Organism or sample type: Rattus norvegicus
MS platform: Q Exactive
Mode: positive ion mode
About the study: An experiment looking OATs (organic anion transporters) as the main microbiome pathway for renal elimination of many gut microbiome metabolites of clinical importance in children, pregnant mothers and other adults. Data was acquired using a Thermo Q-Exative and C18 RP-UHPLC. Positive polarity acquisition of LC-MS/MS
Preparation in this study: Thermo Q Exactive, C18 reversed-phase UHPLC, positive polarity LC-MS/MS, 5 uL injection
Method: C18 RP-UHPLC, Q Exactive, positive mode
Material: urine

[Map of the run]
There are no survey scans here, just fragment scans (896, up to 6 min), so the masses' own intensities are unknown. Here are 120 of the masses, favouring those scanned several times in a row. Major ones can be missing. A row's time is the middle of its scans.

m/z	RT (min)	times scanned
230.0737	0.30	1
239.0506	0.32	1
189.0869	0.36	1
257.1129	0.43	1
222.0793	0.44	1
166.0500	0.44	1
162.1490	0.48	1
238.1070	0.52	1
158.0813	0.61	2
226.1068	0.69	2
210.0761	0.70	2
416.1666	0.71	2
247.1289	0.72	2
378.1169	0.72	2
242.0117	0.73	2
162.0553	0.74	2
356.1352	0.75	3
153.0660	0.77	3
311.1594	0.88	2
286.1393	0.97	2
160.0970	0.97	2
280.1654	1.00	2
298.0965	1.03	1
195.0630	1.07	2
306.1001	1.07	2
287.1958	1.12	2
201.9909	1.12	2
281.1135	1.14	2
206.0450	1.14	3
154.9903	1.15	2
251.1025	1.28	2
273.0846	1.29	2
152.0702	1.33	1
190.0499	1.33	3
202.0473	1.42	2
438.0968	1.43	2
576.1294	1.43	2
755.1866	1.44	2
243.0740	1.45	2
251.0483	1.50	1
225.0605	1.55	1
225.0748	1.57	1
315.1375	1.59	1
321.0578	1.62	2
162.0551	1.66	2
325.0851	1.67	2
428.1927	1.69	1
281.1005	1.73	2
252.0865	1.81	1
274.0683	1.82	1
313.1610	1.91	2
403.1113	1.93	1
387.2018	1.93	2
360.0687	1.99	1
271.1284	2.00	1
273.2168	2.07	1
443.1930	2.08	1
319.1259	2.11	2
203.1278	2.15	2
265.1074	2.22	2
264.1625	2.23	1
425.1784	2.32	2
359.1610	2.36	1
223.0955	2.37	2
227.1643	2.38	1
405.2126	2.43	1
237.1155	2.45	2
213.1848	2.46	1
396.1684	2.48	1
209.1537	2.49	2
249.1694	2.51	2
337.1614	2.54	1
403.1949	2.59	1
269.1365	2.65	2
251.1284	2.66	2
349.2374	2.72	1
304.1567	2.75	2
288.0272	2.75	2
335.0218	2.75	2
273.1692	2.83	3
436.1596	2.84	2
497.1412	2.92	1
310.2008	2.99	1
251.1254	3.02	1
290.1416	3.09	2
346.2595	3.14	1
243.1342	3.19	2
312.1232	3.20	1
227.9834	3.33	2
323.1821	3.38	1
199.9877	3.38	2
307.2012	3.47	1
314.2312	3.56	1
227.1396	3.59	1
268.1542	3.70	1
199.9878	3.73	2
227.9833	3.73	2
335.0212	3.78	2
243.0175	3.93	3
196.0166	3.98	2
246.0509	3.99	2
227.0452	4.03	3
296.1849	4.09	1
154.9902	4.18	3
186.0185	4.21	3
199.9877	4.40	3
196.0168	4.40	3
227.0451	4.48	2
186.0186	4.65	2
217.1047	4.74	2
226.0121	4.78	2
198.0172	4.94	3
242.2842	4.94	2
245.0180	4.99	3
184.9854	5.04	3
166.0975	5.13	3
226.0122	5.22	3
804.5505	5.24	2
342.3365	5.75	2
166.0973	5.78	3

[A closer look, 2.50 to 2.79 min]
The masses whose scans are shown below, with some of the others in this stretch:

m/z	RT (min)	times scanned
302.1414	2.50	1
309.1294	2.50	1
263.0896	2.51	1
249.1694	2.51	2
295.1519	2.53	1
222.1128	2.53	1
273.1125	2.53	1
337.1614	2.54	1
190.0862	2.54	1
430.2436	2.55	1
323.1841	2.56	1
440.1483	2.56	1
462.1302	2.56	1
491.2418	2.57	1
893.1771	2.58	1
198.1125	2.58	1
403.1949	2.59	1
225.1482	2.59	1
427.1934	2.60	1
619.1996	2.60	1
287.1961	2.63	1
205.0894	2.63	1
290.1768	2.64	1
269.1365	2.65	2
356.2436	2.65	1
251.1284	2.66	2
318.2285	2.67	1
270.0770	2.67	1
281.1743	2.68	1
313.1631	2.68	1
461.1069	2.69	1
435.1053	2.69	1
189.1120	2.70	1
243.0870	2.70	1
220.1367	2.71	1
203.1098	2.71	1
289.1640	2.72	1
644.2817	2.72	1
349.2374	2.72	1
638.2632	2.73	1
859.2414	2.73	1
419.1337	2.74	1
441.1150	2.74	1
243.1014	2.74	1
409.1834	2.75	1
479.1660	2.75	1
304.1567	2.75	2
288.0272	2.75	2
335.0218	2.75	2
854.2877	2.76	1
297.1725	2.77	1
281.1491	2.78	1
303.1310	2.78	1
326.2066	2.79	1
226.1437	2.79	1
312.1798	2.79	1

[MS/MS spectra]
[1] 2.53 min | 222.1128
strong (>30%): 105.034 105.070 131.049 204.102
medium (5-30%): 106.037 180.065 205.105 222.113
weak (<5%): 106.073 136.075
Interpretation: Likely formula C12H15NO3 ([M+H]+, ion C12H16NO3+).
Peak formulas, by exact mass: m/z 105.034 C7H5O+ (C5H11NO2 lost); m/z 105.070 C8H9+ (C4H7NO3 lost); m/z 131.049 C9H7O+ (C3H9NO2 lost); m/z 180.065 C9H10NO3+ (C3H6 lost); m/z 204.102 C12H14NO2+ (H2O lost); m/z 222.113 precursor

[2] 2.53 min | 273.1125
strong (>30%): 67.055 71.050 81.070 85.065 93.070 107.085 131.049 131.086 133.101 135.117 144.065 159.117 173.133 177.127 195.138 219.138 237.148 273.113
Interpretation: Ion formula probably C16H17O4+.
Peak formulas, by exact mass: m/z 67.055 C5H7+; m/z 71.050 C4H7O+; m/z 81.070 C6H9+ (C10H8O4 lost); m/z 85.065 C5H9O+ (C11H8O3 lost); m/z 93.070 C7H9+ (C9H8O4 lost); m/z 107.085 C8H11+ (C8H6O4 lost); m/z 131.049 C9H7O+ (C7H10O3 lost); m/z 131.086 C10H11+ (C6H6O4 lost); m/z 133.101 C10H13+ (C6H4O4 lost); m/z 159.117 C12H15+ (C4H2O4 lost); m/z 173.133 C13H17+ (C3O4 lost); m/z 273.113 precursor

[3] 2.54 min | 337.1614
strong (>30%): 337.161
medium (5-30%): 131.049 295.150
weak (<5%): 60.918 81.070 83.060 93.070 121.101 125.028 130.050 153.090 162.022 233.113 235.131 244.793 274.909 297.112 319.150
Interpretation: Mass differences fit C2H2O to 295.150. By mass alone: 130.050 C5H8NO3+, 121.101 C9H13+, 93.070 C7H9+, 83.060 C4H7N2+, 81.070 C6H9+.

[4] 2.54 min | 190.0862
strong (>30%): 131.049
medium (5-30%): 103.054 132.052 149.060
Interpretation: The ion is C11H12NO2+.
Peak formulas, by exact mass: m/z 103.054 C8H7+ (C3H5NO2 lost); m/z 131.049 C9H7O+ (C2H5NO lost); m/z 149.060 C9H9O2+ (C2H3N lost)

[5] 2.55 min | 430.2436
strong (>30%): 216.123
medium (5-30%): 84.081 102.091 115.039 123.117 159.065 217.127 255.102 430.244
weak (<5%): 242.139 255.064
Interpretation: Likely COC(=O)CCC(=O)OCCN1C(C)(C)CC(OC(=O)CCC(=O)OC)CC1(C)C (C21H35NO8, [M+H]+). Class: Carboxylic acids and derivatives.
Ranked candidates for C21H35NO8 [M+H]+: COC(=O)CCC(=O)OCCN1C(C)(C)CC(OC(=O)CCC(=O)OC)CC1(C)C 0.78; not listed 0.22
Peak formulas, by exact mass: m/z 84.081 C5H10N+ tetrahydropyridinium (piperidine type); m/z 102.091 C5H12NO+; m/z 115.039 C5H7O3+ (*C(=O)CCC(=O)OC); m/z 123.117 C9H15+; m/z 159.065 C7H11O4+ (*CCOC(=O)CCC(=O)OC); m/z 216.123 C10H18NO4+; m/z 430.244 precursor

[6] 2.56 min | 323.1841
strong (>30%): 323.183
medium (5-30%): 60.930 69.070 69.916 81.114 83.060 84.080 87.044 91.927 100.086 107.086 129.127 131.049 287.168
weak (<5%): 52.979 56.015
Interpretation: By mass alone: 129.127 C8H17O+, 107.086 C8H11+, 100.086 C4H10N3+, 87.044 C4H7O2+, 84.080 C5H10N+, 83.060 C4H7N2+, 69.070 C5H9+. Possible markers: 84.080 (lysine or pipecolate immonium).

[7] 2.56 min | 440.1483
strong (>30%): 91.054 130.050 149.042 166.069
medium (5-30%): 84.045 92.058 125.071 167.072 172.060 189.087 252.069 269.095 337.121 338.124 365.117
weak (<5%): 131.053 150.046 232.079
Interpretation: Likely formula C19H25N3O7S ([M+H]+, ion C19H26N3O7S+).
Ranked candidates for C19H25N3O7S [M+H]+: CC(=O)NC(CCC(=O)NC(CSCc1ccccc1)C(=O)NCC(=O)O)C(=O)O (in silico) 0.22; not listed 0.78
Peak formulas, by exact mass: m/z 84.045 C4H6NO+; m/z 91.054 C7H7+; m/z 125.071 C6H9N2O+; m/z 130.050 C5H8NO3+; m/z 149.042 C9H9S+; m/z 166.069 C9H12NS+; m/z 172.060 C7H10NO4+; m/z 189.087 C7H13N2O4+; m/z 252.069 C12H14NO3S+ (C7H12N2O4 lost); m/z 269.095 C12H17N2O3S+ (C7H9NO4 lost); m/z 337.121 C16H21N2O4S+ (C3H5NO3 lost); m/z 365.117 C17H21N2O5S+ (C2H5NO2 lost)

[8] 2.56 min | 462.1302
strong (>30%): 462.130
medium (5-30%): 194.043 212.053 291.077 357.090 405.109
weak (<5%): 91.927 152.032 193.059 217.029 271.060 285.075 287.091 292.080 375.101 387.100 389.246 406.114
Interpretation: Appears at about the same time as scan 7, and together they fit one molecule, C19H25N3O7S, as [M+H]+ there and [M+Na]+ here. That would make the ion C19H25N3NaO7S+.
Ranked candidates for C19H25N3O7S [M+Na]+: CC(=O)NC(CCC(=O)NC(CSCc1ccccc1)C(=O)NCC(=O)O)C(=O)O (in silico) 0.22; not listed 0.78
Peak formulas, by exact mass: m/z 152.032 C5H7NNaO3+; m/z 193.059 C7H10N2NaO3+; m/z 194.043 C7H9NNaO4+; m/z 375.101 C18H19N2O5S+; m/z 405.109 C17H22N2NaO6S+ (C2H3NO lost); m/z 462.130 precursor

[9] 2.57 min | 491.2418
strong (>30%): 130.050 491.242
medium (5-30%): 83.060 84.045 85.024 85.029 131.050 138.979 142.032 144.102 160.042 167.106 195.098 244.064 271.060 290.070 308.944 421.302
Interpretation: By mass alone: 144.102 C7H14NO2+, 130.050 C5H8NO3+, 85.029 C4H5O2+, 84.045 C4H6NO+, 83.060 C4H7N2+. Candidate ion formulas, none certain: C22H39N2O8S+ 0.10.

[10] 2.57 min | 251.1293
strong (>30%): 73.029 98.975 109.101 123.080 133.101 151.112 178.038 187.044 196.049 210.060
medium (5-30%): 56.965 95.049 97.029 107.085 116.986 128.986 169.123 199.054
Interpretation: Ion formula probably C14H19O4+. Some main peaks are unassigned, so the spectrum may be mixed.

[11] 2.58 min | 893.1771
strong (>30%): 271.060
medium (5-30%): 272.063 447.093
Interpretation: The ion is C42H37O22+.
Peak formulas, by exact mass: m/z 271.060 C15H11O5+; m/z 447.093 C21H19O11+

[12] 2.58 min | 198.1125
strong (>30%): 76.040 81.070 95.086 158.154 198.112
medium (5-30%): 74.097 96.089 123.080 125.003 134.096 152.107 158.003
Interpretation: Likely formula C10H15NO3 ([M+H]+, ion C10H16NO3+).
Peak formulas, by exact mass: m/z 74.097 C4H12N+ (C6H4O3 lost); m/z 76.040 C2H6NO2+ (C8H10O lost); m/z 81.070 C6H9+ (C4H7NO3 lost); m/z 95.086 C7H11+ (C3H5NO3 lost); m/z 123.080 C8H11O+ (C2H5NO2 lost); m/z 134.096 C9H12N+ (CH2O2 + H2O lost); m/z 152.107 C9H14NO+ (CH2O2 lost); m/z 198.112 precursor

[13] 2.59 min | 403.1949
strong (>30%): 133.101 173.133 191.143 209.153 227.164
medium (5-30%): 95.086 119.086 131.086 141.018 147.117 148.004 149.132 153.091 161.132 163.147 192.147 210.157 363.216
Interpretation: Likely formula C19H30O9 ([M+H]+, ion C19H31O9+).
Peak formulas, by exact mass: m/z 95.086 C7H11+; m/z 119.086 C9H11+; m/z 131.086 C10H11+; m/z 133.101 C10H13+; m/z 141.018 C6H5O4+; m/z 147.117 C11H15+; m/z 149.132 C11H17+; m/z 153.091 C9H13O2+; m/z 161.132 C12H17+; m/z 163.147 C12H19+; m/z 173.133 C13H17+; m/z 191.143 C13H19O+; m/z 209.153 C13H21O2+ (C6H10O7 lost); m/z 227.164 C13H23O3+ (C6H8O6 lost)

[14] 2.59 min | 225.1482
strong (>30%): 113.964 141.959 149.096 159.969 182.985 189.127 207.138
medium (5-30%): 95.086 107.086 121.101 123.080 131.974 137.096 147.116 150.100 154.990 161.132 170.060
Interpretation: Likely formula C13H20O3 ([M+H]+, ion C13H21O3+).
Peak formulas, by exact mass: m/z 95.086 C7H11+ (C6H10O3 lost); m/z 107.086 C8H11+ (C5H10O3 lost); m/z 121.101 C9H13+ (C4H8O3 lost); m/z 123.080 C8H11O+ (C5H10O2 lost); m/z 137.096 C9H13O+ (C4H8O2 lost); m/z 147.116 C11H15+ (C2H6O3 lost); m/z 149.096 C10H13O+ (C3H8O2 lost); m/z 161.132 C12H17+ (CH2O2 + H2O lost); m/z 189.127 C13H17O+ (2 H2O lost); m/z 207.138 C13H19O2+ (H2O lost)

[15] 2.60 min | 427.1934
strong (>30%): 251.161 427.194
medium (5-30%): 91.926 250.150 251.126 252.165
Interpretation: Ion formula probably C19H32NaO9+.
Peak formulas, by exact mass: m/z 251.126 C12H20NaO4+ (C7H12O5 lost); m/z 251.161 C13H24NaO3+ (C6H8O6 lost); m/z 427.194 precursor

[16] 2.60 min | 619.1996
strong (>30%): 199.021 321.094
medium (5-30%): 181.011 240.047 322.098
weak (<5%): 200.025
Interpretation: The ion is C28H36NaO14+.
Peak formulas, by exact mass: m/z 181.011 C6H6NaO5+; m/z 199.021 C6H8NaO6+; m/z 321.094 C14H18NaO7+

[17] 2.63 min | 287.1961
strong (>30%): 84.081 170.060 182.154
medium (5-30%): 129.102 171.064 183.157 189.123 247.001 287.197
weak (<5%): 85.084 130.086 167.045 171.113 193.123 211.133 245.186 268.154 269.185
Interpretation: Likely formula C14H26N2O4 ([M+H]+, ion C14H27N2O4+). Class: Carboxylic acids and derivatives.
Ranked candidates for C14H26N2O4 [M+H]+: CCCCCC(=O)NCCCCC(NC(C)=O)C(=O)O (in silico) 0.17; not listed 0.83
Peak formulas, by exact mass: m/z 84.081 C5H10N+; m/z 129.102 C6H13N2O+ (C8H14O3 lost); m/z 130.086 C6H12NO2+ (C8H15NO2 lost); m/z 182.154 C11H20NO+ (C3H7NO3 lost); m/z 189.123 C8H17N2O3+ (C6H10O lost); m/z 193.123 C12H17O2+; m/z 245.186 C12H25N2O3+ (C2H2O lost); m/z 287.197 precursor

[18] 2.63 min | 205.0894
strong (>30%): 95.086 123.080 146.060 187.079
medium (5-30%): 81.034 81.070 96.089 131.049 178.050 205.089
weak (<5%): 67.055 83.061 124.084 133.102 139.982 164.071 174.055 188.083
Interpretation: Ion formula probably C9H17O3S+. This spectrum alone may not be enough to confirm it.
Peak formulas, by exact mass: m/z 67.055 C5H7+ (C4H10O3S lost); m/z 81.034 C5H5O+; m/z 81.070 C6H9+ (C3H8O3S lost); m/z 95.086 C7H11+ (C2H6O3S lost); m/z 123.080 C8H11O+; m/z 187.079 C9H15O2S+ (H2O lost); m/z 205.089 precursor

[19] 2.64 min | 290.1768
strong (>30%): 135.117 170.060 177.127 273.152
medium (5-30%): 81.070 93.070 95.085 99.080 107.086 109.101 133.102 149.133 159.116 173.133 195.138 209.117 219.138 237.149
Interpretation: By mass alone: 173.133 C13H17+, 149.133 C11H17+, 135.117 C10H15+, 133.102 C10H13+, 109.101 C8H13+, 107.086 C8H11+, 99.080 C6H11O+, 95.085 C7H11+, 93.070 C7H9+, 81.070 C6H9+.

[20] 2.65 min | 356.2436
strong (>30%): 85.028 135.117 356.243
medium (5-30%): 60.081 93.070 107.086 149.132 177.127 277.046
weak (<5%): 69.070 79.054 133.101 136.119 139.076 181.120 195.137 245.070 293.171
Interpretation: Level 3: CAR 12:2;O | C19H33NO5 | [M+H]+.
Peak formulas, by exact mass: m/z 60.081 C3H10N+; m/z 69.070 C5H9+; m/z 79.054 C6H7+; m/z 85.028 C4H5O2+; m/z 93.070 C7H9+; m/z 107.086 C8H11+; m/z 133.101 C10H13+; m/z 135.117 C10H15+; m/z 139.076 C8H11O2+; m/z 149.132 C11H17+; m/z 177.127 C12H17O+ (C7H17NO4 lost); m/z 356.243 precursor

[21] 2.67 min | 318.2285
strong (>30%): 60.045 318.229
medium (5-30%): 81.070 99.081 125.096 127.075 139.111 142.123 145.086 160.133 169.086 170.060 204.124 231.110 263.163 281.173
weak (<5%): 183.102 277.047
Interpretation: Candidate ion formulas, none certain: C16H32NO5+ 0.89. Top candidate: [M+H]+ of C16H31NO5. Under C16H32NO5+: assigned ions: 204.124 C9H18NO4+, 169.086 C9H13O3+, 160.133 C8H18NO2+, 145.086 C7H13O3+, 142.123 C8H16NO+, 139.111 C9H15O+, 127.075 C7H11O2+, 125.096 C8H13O+, 99.081 C6H11O+, 81.070 C6H9+, 60.045 C2H6NO+.

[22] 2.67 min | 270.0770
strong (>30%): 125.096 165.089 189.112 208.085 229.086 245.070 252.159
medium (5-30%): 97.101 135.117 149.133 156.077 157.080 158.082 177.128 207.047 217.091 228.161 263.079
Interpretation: By mass alone: 156.077 C6H10N3O2+.

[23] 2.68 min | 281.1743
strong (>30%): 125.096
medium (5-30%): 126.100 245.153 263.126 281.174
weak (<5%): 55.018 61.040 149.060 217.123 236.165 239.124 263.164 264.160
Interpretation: Ion formula probably C16H25O4+.
Peak formulas, by exact mass: m/z 125.096 C8H13O+ (C8H12O3 lost); m/z 149.060 C9H9O2+ (C7H16O2 lost); m/z 245.153 C16H21O2+ (2 H2O lost); m/z 263.164 C16H23O3+ (H2O lost); m/z 281.174 precursor

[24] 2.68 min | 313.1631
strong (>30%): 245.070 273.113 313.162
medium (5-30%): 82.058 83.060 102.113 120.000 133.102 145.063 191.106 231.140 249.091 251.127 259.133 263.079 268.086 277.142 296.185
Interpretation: Mass differences fit 2 H2O to 277.142. By mass alone: 83.060 C4H7N2+.

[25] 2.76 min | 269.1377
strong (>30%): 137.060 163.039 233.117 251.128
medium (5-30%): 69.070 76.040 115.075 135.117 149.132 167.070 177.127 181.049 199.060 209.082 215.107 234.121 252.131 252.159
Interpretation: Probably not a sample metabolite as such: calcium adduct ion, CaC8H25N2O5+.

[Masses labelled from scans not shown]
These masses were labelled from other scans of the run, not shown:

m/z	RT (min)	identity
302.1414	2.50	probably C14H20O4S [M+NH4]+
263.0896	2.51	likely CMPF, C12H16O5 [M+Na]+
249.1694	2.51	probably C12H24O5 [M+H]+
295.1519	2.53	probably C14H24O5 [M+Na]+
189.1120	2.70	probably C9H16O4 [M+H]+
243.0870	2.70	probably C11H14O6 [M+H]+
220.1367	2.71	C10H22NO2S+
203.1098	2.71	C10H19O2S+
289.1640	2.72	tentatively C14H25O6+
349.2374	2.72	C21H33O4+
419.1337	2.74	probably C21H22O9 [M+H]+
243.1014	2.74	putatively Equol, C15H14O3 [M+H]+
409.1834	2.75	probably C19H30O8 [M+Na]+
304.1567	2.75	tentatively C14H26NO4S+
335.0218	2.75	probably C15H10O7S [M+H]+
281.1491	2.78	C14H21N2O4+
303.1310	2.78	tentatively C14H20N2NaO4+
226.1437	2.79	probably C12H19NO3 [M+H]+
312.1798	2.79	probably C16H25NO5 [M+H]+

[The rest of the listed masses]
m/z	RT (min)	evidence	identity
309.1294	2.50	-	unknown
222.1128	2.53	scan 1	probably C12H15NO3 [M+H]+
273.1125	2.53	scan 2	tentatively C16H17O4+
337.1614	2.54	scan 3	unknown
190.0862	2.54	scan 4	C11H12NO2+
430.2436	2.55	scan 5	likely COC(=O)CCC(=O)OCCN1C(C)(C)CC(OC(=O)CCC(=O)OC)CC1(C)C, C21H35NO8 [M+H]+, usually a lab contaminant
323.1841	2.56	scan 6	unknown
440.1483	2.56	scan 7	probably C19H25N3O7S [M+H]+
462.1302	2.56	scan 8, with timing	probably [M+Na]+ of the molecule that gives 440.1483 (C19H25N3O7S)
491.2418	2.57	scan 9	unknown
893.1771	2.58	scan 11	C42H37O22+
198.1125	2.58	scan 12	probably C10H15NO3 [M+H]+
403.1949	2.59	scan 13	probably C19H30O9 [M+H]+
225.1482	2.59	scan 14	probably C13H20O3 [M+H]+
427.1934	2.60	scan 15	tentatively C19H32NaO9+
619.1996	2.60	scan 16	C28H36NaO14+
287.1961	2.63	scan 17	probably C14H26N2O4 [M+H]+
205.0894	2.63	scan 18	tentatively C9H17O3S+
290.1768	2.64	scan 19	unknown
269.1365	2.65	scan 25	probably a calcium adduct ion
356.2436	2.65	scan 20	CAR 12:2;O, C19H33NO5 [M+H]+
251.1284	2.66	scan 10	tentatively C14H19O4+ (the spectrum may be mixed)
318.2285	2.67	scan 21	unknown
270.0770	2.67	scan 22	unknown
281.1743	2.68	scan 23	tentatively C16H25O4+
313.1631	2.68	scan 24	unknown
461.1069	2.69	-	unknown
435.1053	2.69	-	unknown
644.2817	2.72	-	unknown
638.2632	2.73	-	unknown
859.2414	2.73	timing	probably [2M+Na]+ of the molecule that gives 419.1337 (C21H22O9)
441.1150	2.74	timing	probably [M+Na]+ of the molecule that gives 419.1337 (C21H22O9)
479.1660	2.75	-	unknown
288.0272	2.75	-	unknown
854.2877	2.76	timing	probably [2M+NH4]+ of the molecule that gives 419.1337 (C21H22O9)
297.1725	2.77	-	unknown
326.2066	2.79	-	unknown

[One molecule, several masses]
- At 2.56 min, 2 masses probably come from one molecule, C19H25N3O7S: 440.1483 [M+H]+ and 462.1302 [M+Na]+.
- At 2.74 min, 4 masses probably come from one molecule, C21H22O9: 419.1337 [M+H]+, 441.1150 [M+Na]+, 859.2414 [2M+Na]+ and 854.2877 [2M+NH4]+.